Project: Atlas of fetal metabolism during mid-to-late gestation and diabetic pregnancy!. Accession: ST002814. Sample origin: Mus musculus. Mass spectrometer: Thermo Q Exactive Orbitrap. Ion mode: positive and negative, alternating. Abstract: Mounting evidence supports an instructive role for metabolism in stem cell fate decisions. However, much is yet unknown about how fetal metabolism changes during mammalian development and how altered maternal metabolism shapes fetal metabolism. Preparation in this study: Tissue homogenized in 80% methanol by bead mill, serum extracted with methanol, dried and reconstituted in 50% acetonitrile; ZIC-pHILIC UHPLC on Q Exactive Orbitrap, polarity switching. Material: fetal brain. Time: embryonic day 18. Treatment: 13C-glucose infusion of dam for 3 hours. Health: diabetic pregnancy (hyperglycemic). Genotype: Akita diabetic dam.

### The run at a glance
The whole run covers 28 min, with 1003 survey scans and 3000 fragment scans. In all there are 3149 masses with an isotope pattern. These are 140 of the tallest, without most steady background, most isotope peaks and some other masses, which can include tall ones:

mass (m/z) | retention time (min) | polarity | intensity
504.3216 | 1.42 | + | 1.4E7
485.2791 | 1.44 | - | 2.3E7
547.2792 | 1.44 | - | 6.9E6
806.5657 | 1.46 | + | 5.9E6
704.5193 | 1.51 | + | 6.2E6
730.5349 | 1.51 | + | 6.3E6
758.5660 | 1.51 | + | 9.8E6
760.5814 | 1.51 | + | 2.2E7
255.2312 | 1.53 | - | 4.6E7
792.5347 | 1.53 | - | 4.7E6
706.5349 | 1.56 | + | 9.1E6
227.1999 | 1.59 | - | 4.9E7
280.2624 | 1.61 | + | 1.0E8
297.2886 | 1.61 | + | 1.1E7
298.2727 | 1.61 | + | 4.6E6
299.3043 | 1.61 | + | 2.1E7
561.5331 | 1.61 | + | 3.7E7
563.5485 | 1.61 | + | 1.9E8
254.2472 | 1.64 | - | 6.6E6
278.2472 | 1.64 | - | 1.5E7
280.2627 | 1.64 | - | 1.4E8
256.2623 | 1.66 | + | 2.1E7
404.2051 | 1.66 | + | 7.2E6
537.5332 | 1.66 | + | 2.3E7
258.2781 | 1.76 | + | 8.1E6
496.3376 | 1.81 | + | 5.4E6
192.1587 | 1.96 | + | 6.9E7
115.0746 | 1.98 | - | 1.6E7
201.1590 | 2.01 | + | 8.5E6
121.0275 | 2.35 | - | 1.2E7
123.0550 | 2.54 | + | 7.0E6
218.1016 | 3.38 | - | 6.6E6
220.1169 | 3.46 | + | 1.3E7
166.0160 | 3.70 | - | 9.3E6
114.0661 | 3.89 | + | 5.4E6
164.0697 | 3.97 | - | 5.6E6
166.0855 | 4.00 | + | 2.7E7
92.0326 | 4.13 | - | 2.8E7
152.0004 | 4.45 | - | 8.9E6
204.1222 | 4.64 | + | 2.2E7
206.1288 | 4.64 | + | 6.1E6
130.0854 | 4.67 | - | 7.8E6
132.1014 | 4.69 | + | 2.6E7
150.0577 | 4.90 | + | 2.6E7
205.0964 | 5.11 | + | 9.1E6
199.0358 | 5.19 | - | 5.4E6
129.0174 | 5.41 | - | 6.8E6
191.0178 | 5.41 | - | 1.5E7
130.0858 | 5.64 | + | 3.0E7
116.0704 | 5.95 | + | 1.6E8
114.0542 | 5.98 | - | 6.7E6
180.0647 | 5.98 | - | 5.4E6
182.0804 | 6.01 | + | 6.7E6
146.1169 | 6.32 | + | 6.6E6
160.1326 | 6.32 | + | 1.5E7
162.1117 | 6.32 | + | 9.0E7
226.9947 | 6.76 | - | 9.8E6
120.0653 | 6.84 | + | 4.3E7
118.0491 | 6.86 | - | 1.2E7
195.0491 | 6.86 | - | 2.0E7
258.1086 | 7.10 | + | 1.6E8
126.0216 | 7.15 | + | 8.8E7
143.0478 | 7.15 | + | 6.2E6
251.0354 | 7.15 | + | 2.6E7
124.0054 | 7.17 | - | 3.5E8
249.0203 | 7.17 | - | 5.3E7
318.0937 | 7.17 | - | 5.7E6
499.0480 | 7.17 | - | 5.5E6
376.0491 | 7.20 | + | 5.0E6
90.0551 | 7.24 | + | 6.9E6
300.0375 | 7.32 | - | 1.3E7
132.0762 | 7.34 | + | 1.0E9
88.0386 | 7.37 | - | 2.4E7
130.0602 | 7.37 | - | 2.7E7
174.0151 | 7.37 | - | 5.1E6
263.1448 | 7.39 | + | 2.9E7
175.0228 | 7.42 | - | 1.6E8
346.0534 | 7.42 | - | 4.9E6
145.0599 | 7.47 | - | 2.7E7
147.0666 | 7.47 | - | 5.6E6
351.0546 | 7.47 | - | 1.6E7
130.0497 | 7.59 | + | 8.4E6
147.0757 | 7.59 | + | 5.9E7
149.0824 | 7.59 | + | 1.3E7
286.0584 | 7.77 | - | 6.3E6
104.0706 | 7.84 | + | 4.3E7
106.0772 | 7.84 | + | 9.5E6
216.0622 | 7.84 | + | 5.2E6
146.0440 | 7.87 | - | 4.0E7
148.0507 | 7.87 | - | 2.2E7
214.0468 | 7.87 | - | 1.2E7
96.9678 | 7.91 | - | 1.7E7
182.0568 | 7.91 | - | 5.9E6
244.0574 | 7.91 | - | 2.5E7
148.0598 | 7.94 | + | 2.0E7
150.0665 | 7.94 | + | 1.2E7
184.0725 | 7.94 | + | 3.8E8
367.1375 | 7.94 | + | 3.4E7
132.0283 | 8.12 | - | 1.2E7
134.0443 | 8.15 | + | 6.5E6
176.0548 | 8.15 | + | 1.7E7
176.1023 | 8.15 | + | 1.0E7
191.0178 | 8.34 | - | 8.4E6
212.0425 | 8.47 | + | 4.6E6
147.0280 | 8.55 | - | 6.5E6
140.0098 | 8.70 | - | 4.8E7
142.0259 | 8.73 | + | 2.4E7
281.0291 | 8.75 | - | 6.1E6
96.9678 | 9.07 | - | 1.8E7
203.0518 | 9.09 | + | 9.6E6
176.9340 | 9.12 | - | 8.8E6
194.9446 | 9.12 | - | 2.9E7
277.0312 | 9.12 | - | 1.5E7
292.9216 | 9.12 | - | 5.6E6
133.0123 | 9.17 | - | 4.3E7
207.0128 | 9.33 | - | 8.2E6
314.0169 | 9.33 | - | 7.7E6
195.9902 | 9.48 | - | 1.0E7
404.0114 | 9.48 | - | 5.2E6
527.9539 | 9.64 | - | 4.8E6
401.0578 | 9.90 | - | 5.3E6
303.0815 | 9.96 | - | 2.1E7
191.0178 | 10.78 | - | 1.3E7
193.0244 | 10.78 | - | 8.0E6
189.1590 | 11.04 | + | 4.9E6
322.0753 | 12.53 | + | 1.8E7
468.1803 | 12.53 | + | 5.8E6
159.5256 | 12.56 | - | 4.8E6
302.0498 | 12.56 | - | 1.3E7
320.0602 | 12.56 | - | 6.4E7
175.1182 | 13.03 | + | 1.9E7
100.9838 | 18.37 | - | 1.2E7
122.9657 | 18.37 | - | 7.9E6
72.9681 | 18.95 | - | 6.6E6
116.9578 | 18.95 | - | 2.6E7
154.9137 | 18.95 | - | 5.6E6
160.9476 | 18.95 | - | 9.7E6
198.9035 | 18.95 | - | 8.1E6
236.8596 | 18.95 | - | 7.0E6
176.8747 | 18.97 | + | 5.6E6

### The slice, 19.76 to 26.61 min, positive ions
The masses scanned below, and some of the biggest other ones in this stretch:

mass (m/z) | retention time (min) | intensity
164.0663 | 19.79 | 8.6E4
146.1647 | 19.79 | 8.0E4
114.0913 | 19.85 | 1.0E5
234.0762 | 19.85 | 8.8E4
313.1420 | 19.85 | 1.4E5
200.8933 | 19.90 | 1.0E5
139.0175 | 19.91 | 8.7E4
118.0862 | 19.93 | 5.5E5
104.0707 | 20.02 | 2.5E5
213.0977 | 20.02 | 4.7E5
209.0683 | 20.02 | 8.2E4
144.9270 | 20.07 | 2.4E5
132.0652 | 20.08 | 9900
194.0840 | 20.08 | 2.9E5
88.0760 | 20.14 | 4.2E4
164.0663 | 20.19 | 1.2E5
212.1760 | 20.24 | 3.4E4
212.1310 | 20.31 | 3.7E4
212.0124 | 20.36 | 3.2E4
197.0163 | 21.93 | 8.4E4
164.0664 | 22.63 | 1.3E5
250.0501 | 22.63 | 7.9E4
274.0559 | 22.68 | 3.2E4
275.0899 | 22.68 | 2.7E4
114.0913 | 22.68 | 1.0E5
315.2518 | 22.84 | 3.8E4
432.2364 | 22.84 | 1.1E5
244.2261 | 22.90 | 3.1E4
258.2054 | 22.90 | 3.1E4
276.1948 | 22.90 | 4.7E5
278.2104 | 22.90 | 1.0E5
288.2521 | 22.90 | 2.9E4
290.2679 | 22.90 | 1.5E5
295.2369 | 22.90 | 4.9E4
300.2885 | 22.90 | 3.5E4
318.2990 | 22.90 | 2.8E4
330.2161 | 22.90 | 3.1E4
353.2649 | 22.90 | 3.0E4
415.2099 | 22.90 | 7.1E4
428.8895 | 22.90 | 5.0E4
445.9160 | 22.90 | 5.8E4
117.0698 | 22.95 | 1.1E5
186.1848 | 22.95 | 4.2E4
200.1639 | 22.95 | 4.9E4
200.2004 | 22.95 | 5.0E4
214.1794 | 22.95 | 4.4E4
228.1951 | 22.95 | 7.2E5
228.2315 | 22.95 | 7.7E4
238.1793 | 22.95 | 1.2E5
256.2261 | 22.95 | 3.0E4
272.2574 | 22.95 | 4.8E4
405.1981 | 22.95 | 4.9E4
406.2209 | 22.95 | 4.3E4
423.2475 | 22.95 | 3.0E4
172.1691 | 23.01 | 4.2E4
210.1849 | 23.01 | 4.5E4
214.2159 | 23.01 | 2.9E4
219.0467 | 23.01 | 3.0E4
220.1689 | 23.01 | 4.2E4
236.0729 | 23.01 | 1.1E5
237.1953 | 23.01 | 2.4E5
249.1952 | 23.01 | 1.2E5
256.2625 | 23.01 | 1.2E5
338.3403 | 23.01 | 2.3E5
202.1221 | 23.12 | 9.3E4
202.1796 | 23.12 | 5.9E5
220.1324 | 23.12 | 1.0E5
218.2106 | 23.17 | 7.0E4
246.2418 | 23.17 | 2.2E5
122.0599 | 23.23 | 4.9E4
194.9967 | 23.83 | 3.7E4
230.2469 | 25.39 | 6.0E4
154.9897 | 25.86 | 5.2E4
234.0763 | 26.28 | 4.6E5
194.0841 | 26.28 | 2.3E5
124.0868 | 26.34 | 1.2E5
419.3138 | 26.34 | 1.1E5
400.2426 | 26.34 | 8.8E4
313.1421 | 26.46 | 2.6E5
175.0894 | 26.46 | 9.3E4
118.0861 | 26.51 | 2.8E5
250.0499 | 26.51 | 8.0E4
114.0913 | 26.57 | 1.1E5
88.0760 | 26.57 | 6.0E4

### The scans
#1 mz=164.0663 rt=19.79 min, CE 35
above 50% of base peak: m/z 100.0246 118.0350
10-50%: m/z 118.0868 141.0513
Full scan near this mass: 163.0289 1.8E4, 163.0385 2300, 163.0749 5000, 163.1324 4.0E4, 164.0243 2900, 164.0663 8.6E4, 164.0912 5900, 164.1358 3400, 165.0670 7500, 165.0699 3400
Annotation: Reads as magnesium adduct ion (MgC6H10N3O+). (p = 0.87)

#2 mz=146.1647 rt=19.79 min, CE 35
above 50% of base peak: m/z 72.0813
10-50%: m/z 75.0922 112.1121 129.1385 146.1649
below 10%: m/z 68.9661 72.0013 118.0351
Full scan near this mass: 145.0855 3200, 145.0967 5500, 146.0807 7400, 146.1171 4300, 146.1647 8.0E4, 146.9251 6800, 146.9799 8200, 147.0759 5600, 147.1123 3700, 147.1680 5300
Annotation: [M+H]+ of C7H19N3; probably spermidine, NCCCCNCCCN or a near isomer. (p = 0.90). Class: Organonitrogen compounds.
Peak assignments:
146.1649 = C7H20N3+ (precursor)
129.1385 = C7H17N2+ (NH3 lost)
75.0922 = C3H11N2+ (C4H9N lost)
72.0813 = C4H10N+ (C3H10N2 lost)
Ranked candidates for C7H19N3 [M+H]+:
spermidine, NCCCCNCCCN (45%)
none of these (55%)

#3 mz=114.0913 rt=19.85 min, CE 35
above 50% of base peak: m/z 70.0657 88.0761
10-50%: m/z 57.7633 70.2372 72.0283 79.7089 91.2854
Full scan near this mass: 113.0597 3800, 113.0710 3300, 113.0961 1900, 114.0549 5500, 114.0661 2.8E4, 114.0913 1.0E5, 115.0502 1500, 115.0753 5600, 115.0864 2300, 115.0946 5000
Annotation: C6H12NO+; most likely C6H11NO as [M+H]+. No structure assigned. (p = 0.82).
Peak assignments:
88.0761 = C4H10NO+ (C2H2 lost)
70.0657 = C4H8N+ (C2H4O lost)

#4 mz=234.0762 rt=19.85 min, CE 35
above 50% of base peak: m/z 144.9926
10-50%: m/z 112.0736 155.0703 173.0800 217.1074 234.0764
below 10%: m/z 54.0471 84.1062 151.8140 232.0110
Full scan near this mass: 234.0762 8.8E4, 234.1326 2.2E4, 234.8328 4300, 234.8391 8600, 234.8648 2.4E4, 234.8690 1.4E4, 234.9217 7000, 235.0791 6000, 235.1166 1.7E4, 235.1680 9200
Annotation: Tentatively C[N+](C)(CCO)CCCS(=O)(=O)[O-] (C7H17NO4S, [M+Na]+). (p = 0.58).
Peak assignments:
234.0764 = C7H17NNaO4S+ (precursor)
144.9926 = C3H6NaO3S+ (C4H11NO lost)
112.0736 = C4H11NNaO+ (C3H6O3S lost)
Ranked candidates for C7H17NO4S [M+Na]+:
C[N+](C)(CCO)CCCS(=O)(=O)[O-] (58%)
none of these (42%)

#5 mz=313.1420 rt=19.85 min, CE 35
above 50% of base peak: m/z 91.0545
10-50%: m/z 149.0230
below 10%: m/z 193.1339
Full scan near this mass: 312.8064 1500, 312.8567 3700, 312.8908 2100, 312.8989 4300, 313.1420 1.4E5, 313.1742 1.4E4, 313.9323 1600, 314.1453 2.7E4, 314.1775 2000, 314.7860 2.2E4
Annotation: [M+H]+ of C19H20O4; probably Benzyl butyl phthalate, CCCCOC(=O)c1ccccc1C(=O)OCc1ccccc1 or a near isomer. (p = 0.86). Class: Benzene and substituted derivatives.
Peak assignments:
149.0230 = C8H5O3+ (C11H16O lost)
91.0545 = C7H7+

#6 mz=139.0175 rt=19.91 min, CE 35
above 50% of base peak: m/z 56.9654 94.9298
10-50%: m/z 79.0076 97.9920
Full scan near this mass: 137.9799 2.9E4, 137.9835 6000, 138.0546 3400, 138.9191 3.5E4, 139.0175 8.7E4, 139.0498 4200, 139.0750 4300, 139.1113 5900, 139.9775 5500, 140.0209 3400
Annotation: Likely inorganic or metal-containing ion. (p = 0.80)

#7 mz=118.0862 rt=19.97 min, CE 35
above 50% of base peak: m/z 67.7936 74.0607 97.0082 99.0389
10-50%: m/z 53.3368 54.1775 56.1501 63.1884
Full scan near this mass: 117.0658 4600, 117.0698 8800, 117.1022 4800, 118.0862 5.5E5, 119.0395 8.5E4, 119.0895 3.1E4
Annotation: Best ion formula, uncertain: C5H12NO2+. Some main peaks are unassigned, so the spectrum may be mixed.

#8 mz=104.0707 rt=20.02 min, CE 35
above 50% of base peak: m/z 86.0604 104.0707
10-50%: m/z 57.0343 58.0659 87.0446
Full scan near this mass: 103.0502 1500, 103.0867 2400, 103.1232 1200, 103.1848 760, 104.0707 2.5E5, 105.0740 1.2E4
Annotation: Tentatively 3-aminoisobutanoic acid, CC(CN)C(=O)O (C4H9NO2, [M+H]+). (p = 0.62).
Peak assignments:
104.0707 = C4H10NO2+ (precursor)
87.0446 = C4H7O2+ (NH3 lost)
86.0604 = C4H8NO+ (H2O lost)
58.0659 = C3H8N+ (CH2O2 lost)
57.0343 = C3H5O+ (CH5NO lost)
Ranked candidates for C4H9NO2 [M+H]+:
3-aminoisobutanoic acid, CC(CN)C(=O)O (62%)
none of these (38%)

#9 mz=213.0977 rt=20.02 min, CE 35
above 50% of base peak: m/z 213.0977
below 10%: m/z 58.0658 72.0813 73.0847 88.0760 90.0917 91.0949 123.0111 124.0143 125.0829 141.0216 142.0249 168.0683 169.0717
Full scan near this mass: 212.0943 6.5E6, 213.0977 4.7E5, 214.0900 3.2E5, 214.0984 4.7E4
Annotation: The ion is C7H18NO4S+. (p = 0.98) Class: Organic sulfonic acids and derivatives. The selected precursor is its M+1 isotope peak.

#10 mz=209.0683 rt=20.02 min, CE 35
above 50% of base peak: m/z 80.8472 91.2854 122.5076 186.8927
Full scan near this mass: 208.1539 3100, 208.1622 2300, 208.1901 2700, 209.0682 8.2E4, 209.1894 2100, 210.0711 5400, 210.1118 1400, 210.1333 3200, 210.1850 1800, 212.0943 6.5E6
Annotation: Best ion formula, uncertain: C8H14KN2O2+. Another ion of the same compound would help confirm this. Some main peaks are unassigned, so the spectrum may be mixed.

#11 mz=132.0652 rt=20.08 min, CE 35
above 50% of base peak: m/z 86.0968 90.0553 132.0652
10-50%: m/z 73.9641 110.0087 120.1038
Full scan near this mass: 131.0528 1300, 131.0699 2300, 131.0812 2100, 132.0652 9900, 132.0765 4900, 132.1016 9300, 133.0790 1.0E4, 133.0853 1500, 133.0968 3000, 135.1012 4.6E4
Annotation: Best ion formula, uncertain: C5H10NO3+. The spectrum may be mixed.

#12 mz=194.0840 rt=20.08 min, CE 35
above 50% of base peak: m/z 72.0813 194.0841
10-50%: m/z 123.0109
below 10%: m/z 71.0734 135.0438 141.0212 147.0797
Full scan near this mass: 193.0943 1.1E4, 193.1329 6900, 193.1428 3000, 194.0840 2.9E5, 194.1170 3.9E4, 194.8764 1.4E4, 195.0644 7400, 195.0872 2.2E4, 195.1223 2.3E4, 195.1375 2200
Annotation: Best ion formula, uncertain: C7H16NO3S+. (p = 0.77).
Peak assignments:
194.0841 = C7H16NO3S+ (precursor)
123.0109 = C3H7O3S+ (C4H9N lost)
72.0813 = C4H10N+ (C3H6O3S lost)

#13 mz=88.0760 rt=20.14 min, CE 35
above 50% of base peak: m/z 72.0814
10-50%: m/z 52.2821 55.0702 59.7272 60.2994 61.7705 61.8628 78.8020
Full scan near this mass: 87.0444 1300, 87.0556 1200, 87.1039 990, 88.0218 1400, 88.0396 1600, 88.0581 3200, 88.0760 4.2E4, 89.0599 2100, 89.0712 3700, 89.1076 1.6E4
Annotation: The ion is C4H10NO+. This scan alone may not settle the call. Some main peaks are unassigned, so the spectrum may be mixed.

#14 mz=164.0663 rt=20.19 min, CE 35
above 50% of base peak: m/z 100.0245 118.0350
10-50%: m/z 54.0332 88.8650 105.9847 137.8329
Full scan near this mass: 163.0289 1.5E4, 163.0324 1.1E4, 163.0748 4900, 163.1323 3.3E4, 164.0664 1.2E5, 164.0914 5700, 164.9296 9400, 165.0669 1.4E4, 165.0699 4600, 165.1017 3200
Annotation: Reads as magnesium adduct ion (MgC6H10N3O+). This scan alone may not settle the call. (p = 0.86)

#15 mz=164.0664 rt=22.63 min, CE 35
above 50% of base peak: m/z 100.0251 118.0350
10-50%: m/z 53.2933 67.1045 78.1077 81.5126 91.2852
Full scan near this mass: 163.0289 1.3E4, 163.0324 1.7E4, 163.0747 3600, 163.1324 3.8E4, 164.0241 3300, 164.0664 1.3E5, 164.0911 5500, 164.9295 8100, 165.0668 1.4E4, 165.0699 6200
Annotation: Reads as magnesium adduct ion (MgC6H10N3O+). This scan alone may not settle the call. (p = 0.86)

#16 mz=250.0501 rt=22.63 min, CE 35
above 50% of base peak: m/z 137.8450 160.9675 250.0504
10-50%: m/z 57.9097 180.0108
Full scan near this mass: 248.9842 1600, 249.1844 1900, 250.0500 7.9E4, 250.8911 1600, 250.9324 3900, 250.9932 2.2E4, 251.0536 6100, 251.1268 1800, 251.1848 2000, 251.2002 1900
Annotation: The ion is C7H17KNO4S+. Another ion of the same compound would help confirm this.

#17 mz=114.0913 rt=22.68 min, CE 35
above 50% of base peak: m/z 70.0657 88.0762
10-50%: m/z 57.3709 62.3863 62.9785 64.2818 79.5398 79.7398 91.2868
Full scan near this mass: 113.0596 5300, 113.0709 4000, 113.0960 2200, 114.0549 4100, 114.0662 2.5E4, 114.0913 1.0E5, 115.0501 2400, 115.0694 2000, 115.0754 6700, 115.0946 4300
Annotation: The ion is C6H12NO+. This scan alone may not settle the call. (p = 0.96).
Peak assignments:
88.0762 = C4H10NO+ (C2H2 lost)
70.0657 = C4H8N+ (C2H4O lost)
Ranked candidates for C6H13NO2 [M+H-H2O]+:
4-(2-Hydroxyethyl)morpholine, OCCN1CCOCC1 (28%)
none of these (72%)

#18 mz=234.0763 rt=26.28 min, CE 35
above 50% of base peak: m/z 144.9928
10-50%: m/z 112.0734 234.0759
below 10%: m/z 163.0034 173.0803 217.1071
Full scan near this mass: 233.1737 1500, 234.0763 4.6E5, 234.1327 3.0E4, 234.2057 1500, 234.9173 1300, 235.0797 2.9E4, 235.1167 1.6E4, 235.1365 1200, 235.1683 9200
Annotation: Tentatively C[N+](C)(CCO)CCCS(=O)(=O)[O-] (C7H17NO4S, [M+Na]+). (p = 0.59).
Peak assignments:
234.0759 = C7H17NNaO4S+ (precursor)
163.0034 = C3H8NaO4S+ (C4H9N lost)
144.9928 = C3H6NaO3S+ (C4H11NO lost)
112.0734 = C4H11NNaO+ (C3H6O3S lost)
Ranked candidates for C7H17NO4S [M+Na]+:
C[N+](C)(CCO)CCCS(=O)(=O)[O-] (59%)
none of these (41%)

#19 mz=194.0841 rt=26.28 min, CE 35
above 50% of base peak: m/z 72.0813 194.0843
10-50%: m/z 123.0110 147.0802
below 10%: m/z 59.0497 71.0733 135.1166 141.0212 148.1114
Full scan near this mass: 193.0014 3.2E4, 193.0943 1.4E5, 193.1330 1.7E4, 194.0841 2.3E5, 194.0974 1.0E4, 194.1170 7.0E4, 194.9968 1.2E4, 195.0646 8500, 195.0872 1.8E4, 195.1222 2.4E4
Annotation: C7H16NO3S+; most likely C7H17NO4S as [M+H-H2O]+. No structure assigned. This scan alone may not settle the call. (p = 0.71).
Peak assignments:
194.0843 = C7H16NO3S+ (precursor)
123.0110 = C3H7O3S+ (C4H9N lost)
72.0813 = C4H10N+ (C3H6O3S lost)
59.0497 = C3H7O+ (C4H9NO2S lost)
Ranked candidates for C7H17NO4S [M+H-H2O]+:
3-[2-hydroxypropyl(methyl)amino]propane-1-sulfonic acid, CC(O)CN(C)CCCS(=O)(=O)O (32%)
none of these (68%)

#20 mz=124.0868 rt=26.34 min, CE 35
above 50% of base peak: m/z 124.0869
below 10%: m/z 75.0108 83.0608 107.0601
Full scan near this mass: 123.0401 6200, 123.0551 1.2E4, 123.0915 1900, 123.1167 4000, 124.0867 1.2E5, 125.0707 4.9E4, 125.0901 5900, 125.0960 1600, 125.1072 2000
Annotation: The ion is C6H10N3+. This scan alone may not settle the call. (p = 0.98).
Peak assignments:
124.0869 = C6H10N3+ (precursor)
107.0601 = C6H7N2+ (NH3 lost)
83.0608 = C4H7N2+ (C2H3N lost)

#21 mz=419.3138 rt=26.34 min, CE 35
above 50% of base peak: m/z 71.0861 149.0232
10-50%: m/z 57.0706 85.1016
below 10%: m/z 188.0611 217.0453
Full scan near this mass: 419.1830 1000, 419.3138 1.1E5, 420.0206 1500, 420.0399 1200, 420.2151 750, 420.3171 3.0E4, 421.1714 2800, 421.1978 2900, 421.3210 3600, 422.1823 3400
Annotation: Ranked ion formulas (unconfirmed): C26H43O4+, score 0.84. If C26H43O4+: fragments: 149.0232 C8H5O3+, 85.1016 C6H13+, 71.0861 C5H11+, 57.0706 C4H9+. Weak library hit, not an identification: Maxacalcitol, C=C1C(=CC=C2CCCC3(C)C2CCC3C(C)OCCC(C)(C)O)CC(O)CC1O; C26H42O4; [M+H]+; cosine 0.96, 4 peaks.

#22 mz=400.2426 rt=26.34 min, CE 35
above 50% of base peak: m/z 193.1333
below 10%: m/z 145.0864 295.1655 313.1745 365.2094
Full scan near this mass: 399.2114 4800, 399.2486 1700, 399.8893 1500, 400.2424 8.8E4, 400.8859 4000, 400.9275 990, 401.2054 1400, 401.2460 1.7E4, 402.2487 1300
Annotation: Ranked ion formulas (unconfirmed): C19H34N3O6+, score 0.50. If right, neutral C19H33N3O6, [M+H]+. If C19H34N3O6+: assigned ions: 365.2094 C19H29N2O5+, 313.1745 C15H25N2O5+, 295.1655 C15H23N2O4+, 193.1333 C11H17N2O+, 145.0864 C7H13O3+.

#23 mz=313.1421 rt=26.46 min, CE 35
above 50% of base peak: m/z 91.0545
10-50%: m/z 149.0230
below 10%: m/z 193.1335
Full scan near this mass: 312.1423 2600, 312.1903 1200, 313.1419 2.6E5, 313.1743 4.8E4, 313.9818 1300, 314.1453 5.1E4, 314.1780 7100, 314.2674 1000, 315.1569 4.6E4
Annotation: [M+H]+ of C19H20O4; probably Benzyl butyl phthalate, CCCCOC(=O)c1ccccc1C(=O)OCc1ccccc1 or a near isomer. (p = 0.86). Class: Benzene and substituted derivatives.
Peak assignments:
149.0230 = C8H5O3+ (C11H16O lost)
91.0545 = C7H7+

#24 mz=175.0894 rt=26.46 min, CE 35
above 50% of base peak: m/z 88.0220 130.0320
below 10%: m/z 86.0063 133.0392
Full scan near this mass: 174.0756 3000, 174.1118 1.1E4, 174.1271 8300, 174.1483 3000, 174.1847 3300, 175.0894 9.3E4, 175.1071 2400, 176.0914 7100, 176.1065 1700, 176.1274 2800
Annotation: Tentatively N,N-dimethylmorpholine-4-carbothioamide, CN(C)C(=S)N1CCOCC1 (C7H14N2OS, [M+H]+). (p = 0.59).
Peak assignments:
130.0320 = C5H8NOS+ (C2H7N lost)
88.0220 = C3H6NS+ (C4H9NO lost)
86.0063 = C3H4NS+ (C4H11NO lost)
Ranked candidates for C7H14N2OS [M+H]+:
N,N-dimethylmorpholine-4-carbothioamide, CN(C)C(=S)N1CCOCC1 (59%)
none of these (41%)

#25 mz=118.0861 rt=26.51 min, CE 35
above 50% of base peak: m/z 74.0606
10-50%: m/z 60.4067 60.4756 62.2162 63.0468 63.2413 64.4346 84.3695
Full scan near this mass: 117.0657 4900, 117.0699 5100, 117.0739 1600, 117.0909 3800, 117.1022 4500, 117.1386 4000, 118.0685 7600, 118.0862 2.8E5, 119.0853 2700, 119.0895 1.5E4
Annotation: The ion is C5H12NO2+. This scan alone may not settle the call. Some main peaks are unassigned, so the spectrum may be mixed.

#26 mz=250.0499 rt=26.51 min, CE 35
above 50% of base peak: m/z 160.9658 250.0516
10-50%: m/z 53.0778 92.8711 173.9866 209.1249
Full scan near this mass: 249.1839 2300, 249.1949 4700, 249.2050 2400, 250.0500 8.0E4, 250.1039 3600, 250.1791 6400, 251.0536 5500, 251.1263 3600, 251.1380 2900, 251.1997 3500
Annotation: The ion is C7H17KNO4S+. Another ion of the same compound would help confirm this. Some main peaks are unassigned, so the spectrum may be mixed.

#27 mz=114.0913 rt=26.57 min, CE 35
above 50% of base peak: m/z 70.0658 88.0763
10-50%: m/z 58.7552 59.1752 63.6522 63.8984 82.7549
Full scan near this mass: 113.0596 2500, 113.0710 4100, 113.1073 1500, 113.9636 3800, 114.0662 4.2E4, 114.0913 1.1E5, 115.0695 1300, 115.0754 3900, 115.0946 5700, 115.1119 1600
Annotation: C6H12NO+; most likely C6H11NO as [M+H]+. No structure assigned. (p = 0.77).
Peak assignments:
88.0763 = C4H10NO+ (C2H2 lost)
70.0658 = C4H8N+ (C2H4O lost)
Ranked candidates for C6H11NO [M+H]+:
2,4,5-trimethyl-2,5-dihydro-1,3-oxazole, CC1=NC(C)OC1C (28%)
none of these (72%)

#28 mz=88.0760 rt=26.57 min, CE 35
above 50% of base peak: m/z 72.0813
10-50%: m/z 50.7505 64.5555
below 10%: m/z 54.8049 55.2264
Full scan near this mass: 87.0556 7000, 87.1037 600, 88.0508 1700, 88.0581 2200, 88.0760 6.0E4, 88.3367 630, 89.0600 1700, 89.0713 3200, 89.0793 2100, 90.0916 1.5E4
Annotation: The ion is C4H10NO+. This scan alone may not settle the call.

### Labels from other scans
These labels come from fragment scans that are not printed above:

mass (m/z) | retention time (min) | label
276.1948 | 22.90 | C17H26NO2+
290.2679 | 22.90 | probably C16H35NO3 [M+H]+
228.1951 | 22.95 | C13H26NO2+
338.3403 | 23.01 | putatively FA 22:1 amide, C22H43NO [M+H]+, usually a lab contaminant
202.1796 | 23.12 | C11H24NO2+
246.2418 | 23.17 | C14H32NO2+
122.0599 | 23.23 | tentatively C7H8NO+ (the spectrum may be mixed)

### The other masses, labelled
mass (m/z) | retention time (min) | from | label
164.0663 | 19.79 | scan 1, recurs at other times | probably a magnesium adduct ion (perhaps background, or a peak's tail)
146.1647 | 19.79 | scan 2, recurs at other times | likely spermidine or an isomer, C7H19N3 [M+H]+ (perhaps background, or a peak's tail)
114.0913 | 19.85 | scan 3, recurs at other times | probably C6H11NO [M+H]+ (perhaps background, or a peak's tail)
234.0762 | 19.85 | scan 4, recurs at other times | tentatively C[N+](C)(CCO)CCCS(=O)(=O)[O-], C7H17NO4S [M+Na]+, usually a lab contaminant (perhaps background, or a peak's tail)
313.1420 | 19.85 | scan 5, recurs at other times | likely Benzyl butyl phthalate or an isomer, C19H20O4 [M+H]+, usually a lab contaminant (perhaps background, or a peak's tail)
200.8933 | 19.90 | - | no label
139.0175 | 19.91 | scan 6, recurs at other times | probably an inorganic or metal-containing ion (perhaps background, or a peak's tail)
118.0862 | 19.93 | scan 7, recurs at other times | tentatively C5H12NO2+ (the spectrum may be mixed) (perhaps background, or a peak's tail)
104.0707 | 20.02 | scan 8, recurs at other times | tentatively 3-aminoisobutanoic acid, C4H9NO2 [M+H]+ (perhaps background, or a peak's tail)
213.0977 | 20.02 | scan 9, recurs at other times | perhaps an isotope peak of C7H18NO4S+ (perhaps background, or a peak's tail)
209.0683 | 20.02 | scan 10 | tentatively C8H14KN2O2+ (the spectrum may be mixed)
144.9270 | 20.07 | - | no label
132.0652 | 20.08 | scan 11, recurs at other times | tentatively C5H10NO3+ (the spectrum may be mixed) (perhaps background, or a peak's tail)
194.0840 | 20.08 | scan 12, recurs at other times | tentatively C7H16NO3S+ (perhaps background, or a peak's tail)
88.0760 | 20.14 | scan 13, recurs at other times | probably C4H10NO+ (the spectrum may be mixed) (perhaps background, or a peak's tail)
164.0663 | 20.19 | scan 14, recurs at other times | probably a magnesium adduct ion (perhaps background, or a peak's tail)
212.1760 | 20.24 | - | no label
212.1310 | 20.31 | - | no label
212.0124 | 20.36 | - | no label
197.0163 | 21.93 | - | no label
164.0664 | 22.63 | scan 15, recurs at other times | probably a magnesium adduct ion (perhaps background, or a peak's tail)
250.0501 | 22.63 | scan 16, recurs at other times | probably C7H17KNO4S+ (perhaps background, or a peak's tail)
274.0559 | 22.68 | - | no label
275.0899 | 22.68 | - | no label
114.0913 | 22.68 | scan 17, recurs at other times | probably C6H12NO+ (perhaps background, or a peak's tail)
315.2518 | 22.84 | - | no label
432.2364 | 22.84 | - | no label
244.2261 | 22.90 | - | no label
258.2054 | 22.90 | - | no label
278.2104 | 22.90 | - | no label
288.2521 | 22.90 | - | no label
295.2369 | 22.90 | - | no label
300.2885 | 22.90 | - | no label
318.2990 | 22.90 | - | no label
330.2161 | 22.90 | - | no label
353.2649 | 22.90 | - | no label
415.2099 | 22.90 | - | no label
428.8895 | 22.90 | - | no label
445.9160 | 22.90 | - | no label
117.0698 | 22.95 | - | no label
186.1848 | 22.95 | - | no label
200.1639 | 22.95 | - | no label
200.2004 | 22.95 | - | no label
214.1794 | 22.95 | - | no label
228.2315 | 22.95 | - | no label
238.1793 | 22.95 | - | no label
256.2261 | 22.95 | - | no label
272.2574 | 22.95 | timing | probably [M+H-H2O]+ of the molecule that gives 290.2679 (C16H35NO3)
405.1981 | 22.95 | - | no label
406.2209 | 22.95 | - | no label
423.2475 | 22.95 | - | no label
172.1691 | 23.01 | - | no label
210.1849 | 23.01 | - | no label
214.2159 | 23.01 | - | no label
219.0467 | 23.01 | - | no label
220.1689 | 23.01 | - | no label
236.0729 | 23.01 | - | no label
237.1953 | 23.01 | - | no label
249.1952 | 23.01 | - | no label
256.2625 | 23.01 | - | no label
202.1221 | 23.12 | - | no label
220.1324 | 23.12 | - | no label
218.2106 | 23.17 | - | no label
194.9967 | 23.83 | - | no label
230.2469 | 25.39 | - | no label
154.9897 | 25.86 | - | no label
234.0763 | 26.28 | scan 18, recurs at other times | tentatively C[N+](C)(CCO)CCCS(=O)(=O)[O-], C7H17NO4S [M+Na]+, usually a lab contaminant (perhaps background, or a peak's tail)
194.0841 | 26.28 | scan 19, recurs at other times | probably C7H17NO4S [M+H-H2O]+ (perhaps background, or a peak's tail)
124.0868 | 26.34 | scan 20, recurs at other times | probably C6H10N3+ (perhaps background, or a peak's tail)
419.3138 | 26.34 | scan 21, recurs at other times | no label (perhaps background, or a peak's tail)
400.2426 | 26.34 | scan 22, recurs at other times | no label (perhaps background, or a peak's tail)
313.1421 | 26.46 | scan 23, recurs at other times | likely Benzyl butyl phthalate or an isomer, C19H20O4 [M+H]+, usually a lab contaminant (perhaps background, or a peak's tail)
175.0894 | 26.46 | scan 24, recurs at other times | tentatively N,N-dimethylmorpholine-4-carbothioamide, C7H14N2OS [M+H]+ (perhaps background, or a peak's tail)
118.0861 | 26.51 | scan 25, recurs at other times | probably C5H12NO2+ (the spectrum may be mixed) (perhaps background, or a peak's tail)
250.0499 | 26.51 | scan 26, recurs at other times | probably C7H17KNO4S+ (the spectrum may be mixed) (perhaps background, or a peak's tail)
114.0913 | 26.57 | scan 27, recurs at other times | probably C6H11NO [M+H]+ (perhaps background, or a peak's tail)
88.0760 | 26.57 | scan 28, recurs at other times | probably C4H10NO+ (perhaps background, or a peak's tail)

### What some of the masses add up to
- At 22.90 min, 2 masses probably come from one molecule, C16H35NO3: 290.2679 [M+H]+ and 272.2574 [M+H-H2O]+.